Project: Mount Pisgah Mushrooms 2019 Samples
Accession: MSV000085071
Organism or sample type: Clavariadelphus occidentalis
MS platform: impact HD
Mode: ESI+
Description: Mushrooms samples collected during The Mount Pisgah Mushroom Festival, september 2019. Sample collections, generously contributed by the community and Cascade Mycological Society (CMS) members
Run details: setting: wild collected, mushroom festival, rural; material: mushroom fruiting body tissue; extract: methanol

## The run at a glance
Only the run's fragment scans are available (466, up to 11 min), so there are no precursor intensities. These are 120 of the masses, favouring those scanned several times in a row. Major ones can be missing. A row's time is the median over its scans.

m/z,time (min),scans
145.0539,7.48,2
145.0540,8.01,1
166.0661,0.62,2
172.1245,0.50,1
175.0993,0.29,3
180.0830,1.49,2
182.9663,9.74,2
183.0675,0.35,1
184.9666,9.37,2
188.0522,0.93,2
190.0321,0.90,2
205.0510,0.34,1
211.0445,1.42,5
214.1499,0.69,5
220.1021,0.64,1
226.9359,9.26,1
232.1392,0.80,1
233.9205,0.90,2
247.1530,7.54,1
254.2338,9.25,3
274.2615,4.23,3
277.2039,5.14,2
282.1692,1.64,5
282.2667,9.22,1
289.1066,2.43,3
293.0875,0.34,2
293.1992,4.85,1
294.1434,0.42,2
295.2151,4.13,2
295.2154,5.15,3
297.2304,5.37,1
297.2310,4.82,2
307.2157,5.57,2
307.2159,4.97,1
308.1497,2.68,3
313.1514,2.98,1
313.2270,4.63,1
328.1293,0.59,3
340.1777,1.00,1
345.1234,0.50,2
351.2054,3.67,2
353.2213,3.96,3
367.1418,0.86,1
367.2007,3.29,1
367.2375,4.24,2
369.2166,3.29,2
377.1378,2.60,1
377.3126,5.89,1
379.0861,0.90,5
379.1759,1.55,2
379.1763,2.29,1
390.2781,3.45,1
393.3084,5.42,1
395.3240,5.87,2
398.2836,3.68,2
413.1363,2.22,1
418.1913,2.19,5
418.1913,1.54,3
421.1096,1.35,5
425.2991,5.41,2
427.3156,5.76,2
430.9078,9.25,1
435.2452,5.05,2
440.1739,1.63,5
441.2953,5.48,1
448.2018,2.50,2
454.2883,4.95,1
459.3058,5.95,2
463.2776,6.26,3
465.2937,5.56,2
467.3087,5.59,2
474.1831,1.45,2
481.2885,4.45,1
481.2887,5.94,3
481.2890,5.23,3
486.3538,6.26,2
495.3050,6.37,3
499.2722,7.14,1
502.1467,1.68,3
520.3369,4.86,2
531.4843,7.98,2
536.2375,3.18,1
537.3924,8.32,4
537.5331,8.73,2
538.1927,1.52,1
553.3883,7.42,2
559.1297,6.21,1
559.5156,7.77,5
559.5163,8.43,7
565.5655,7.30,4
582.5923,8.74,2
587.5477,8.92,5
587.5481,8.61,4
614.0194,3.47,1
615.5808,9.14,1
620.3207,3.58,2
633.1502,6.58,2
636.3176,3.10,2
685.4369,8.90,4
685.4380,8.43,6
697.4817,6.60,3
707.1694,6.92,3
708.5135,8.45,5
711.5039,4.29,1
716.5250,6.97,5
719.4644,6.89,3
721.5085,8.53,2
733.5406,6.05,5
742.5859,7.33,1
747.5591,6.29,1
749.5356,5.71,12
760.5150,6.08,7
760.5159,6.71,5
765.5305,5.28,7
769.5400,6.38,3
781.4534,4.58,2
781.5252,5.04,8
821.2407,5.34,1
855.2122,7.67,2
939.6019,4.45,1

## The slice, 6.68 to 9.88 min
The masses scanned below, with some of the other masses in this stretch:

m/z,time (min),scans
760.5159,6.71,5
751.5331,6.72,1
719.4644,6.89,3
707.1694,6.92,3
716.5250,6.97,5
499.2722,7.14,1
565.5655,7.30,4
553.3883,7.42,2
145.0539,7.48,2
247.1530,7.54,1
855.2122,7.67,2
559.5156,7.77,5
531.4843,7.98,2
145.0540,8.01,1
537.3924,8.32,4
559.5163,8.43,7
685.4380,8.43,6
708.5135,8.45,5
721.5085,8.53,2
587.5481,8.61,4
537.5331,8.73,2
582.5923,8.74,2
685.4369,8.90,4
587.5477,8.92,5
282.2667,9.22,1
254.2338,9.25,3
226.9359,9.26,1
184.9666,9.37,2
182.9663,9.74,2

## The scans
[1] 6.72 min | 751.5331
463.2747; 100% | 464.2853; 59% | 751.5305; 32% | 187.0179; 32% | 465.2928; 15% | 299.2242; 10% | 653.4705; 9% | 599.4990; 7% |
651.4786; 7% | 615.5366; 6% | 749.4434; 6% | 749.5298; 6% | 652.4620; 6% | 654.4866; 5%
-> Best ion formula, uncertain: C41H76NaO10+. This ion alone may not settle the call. Some main peaks are unassigned, so the spectrum may be mixed.

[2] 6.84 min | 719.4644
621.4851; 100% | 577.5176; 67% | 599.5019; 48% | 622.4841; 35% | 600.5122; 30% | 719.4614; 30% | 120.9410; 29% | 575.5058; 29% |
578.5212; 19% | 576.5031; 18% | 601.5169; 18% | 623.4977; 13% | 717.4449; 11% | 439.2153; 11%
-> Likely the lipid PA 36:4 (C39H69O8P, [M+Na]+). This scan alone may not settle the call. Estimated probability 0.87.
Peak formulas, by exact mass:
575.5058: C37H67O4+
577.5176: C37H69O4+
599.5019: C37H68NaO4+
621.4851: C39H66NaO4+
623.4977: C39H68NaO4+
719.4614: C39H69NaO8P+ (precursor)

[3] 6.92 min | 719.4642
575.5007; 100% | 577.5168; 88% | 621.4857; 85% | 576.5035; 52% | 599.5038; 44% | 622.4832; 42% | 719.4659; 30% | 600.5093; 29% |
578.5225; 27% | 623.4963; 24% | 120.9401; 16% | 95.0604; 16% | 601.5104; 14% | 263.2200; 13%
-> Best ion formula, uncertain: C39H69NaO8P+. Estimated probability 0.88. Likely class: Glycerophospholipids. This scan alone may not settle the call.
Peak formulas, by exact mass:
577.5168: C37H69O4+
599.5038: C37H68NaO4+
621.4857: C39H66NaO4+
719.4659: C39H69NaO8P+ (precursor)

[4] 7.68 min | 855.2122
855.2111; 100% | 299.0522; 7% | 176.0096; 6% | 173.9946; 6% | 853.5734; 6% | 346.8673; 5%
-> Best ion formula, uncertain: C42H40NaO18+. Estimated probability 0.59.
Peak formulas, by exact mass:
299.0522: C14H12NaO6+
855.2111: C42H40NaO18+ (precursor)

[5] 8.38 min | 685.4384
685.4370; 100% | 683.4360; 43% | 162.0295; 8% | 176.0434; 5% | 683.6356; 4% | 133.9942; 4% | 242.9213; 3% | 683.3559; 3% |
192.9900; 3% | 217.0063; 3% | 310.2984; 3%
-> Best ion formula, uncertain: C42H63NaO4P+. This ion alone may not settle the call.

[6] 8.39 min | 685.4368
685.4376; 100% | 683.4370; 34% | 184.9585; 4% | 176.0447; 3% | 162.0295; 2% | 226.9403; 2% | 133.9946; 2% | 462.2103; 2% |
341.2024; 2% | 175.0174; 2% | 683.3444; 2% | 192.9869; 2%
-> Best ion formula, uncertain: C42H63NaO4P+. This ion alone may not settle the call.

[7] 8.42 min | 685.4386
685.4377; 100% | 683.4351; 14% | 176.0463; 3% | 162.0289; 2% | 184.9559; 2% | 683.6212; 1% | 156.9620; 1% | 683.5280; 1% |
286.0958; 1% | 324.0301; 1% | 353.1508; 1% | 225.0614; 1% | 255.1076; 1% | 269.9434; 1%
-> Best ion formula, uncertain: C42H63NaO4P+. This ion alone may not settle the call.

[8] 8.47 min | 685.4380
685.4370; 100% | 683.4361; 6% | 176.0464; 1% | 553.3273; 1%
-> Ion formula C42H63NaO4P+; adduct and structure open. This ion alone may not settle the call.

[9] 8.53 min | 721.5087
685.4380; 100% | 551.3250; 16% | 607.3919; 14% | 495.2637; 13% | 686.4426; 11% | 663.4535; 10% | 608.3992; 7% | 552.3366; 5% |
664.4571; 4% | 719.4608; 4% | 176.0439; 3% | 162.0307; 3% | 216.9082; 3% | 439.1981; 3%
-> Best ion formula, uncertain: C44H70N2O4P+. This ion alone may not settle the call. Some main peaks are unassigned, so the spectrum may be mixed.

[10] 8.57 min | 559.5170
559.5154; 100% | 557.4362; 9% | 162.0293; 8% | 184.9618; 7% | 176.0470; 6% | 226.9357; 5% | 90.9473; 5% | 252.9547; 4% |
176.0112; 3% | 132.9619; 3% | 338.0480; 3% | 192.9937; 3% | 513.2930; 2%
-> Likely inorganic or metal-containing ion. This scan alone may not settle the call. Estimated probability 0.76.

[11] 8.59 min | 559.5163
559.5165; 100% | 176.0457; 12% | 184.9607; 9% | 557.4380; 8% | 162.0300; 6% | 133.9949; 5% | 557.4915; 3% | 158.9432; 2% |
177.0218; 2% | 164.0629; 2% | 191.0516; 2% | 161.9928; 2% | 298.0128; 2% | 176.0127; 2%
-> Likely inorganic or metal-containing ion. This scan alone may not settle the call. Estimated probability 0.78.

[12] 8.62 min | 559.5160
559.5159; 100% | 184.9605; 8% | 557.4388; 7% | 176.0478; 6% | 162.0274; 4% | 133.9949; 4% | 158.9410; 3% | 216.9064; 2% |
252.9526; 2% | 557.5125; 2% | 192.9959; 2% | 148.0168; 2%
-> Likely inorganic or metal-containing ion. This scan alone may not settle the call. Estimated probability 0.77.

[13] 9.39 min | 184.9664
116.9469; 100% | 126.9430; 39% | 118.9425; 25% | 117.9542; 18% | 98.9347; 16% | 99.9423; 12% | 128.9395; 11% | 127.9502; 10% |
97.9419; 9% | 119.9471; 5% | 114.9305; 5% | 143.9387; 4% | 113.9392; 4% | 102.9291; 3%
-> Likely inorganic or metal-containing ion. Estimated probability 0.80.

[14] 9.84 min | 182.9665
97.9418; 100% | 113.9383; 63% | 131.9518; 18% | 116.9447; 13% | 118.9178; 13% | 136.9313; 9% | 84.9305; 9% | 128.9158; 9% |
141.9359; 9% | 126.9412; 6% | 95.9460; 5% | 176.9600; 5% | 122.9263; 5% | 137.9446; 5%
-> Likely inorganic or metal-containing ion. Estimated probability 0.80.

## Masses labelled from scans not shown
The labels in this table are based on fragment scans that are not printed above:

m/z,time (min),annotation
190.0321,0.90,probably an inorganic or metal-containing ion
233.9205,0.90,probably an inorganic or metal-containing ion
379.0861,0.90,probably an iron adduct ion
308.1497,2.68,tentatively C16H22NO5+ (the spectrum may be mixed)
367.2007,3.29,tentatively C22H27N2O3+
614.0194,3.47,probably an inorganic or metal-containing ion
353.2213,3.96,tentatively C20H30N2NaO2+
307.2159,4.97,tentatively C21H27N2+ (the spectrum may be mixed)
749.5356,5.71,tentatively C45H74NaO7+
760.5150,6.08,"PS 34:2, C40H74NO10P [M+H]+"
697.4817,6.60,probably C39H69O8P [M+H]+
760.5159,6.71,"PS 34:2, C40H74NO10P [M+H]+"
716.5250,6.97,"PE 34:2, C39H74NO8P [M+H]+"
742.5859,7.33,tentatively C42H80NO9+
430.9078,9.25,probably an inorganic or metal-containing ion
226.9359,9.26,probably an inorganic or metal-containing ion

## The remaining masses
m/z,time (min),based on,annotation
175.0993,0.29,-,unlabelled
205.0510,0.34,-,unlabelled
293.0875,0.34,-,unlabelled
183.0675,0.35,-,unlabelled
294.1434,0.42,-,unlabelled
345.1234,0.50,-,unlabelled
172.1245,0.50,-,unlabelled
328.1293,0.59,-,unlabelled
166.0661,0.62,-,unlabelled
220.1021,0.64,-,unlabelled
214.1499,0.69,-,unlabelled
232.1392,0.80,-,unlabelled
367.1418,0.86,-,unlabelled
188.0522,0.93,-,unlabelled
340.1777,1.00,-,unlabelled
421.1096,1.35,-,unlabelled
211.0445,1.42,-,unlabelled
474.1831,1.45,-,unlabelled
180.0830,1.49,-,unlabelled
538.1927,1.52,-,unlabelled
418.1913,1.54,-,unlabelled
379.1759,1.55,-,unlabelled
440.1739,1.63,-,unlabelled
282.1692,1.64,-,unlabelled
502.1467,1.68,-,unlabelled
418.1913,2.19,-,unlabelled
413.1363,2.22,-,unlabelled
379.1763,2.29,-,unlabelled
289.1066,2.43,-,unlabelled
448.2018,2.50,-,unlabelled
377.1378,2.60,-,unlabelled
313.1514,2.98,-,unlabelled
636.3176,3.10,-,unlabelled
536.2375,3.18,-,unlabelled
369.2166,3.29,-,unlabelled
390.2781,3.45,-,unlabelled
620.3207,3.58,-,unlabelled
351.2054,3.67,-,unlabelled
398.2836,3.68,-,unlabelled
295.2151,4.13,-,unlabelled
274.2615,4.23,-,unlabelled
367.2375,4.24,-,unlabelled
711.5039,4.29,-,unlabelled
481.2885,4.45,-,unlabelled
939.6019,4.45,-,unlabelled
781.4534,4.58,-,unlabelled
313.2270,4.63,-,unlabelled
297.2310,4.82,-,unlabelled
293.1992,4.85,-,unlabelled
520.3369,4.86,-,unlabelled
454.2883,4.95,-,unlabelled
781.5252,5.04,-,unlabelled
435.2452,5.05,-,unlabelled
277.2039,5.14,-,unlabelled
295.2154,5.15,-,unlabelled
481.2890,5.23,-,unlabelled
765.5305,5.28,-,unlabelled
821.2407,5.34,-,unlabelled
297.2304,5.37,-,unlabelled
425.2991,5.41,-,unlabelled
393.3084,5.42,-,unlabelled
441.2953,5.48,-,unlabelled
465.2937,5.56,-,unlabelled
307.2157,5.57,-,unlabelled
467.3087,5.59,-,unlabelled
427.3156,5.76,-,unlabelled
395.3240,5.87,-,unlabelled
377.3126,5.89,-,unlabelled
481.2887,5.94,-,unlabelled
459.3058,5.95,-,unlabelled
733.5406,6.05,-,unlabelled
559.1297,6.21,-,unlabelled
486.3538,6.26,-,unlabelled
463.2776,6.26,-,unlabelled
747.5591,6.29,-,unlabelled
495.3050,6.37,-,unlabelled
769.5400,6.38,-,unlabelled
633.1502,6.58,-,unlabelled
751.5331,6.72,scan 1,tentatively C41H76NaO10+ (the spectrum may be mixed)
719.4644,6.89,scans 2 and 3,"likely PA 36:4, C39H69O8P [M+Na]+"
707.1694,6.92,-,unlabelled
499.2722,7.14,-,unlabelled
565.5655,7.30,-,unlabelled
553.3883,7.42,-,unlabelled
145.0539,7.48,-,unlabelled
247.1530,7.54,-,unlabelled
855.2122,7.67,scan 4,tentatively C42H40NaO18+
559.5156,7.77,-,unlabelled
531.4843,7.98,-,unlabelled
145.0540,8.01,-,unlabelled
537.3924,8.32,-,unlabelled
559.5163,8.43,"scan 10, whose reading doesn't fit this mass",unlabelled
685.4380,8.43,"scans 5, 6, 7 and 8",tentatively C42H63NaO4P+
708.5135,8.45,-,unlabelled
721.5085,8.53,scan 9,tentatively C44H70N2O4P+ (the spectrum may be mixed)
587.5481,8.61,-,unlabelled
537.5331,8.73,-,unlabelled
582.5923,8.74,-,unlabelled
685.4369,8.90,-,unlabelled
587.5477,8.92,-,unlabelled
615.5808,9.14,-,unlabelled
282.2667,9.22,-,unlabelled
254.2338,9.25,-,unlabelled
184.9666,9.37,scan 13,probably an inorganic or metal-containing ion
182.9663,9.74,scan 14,probably an inorganic or metal-containing ion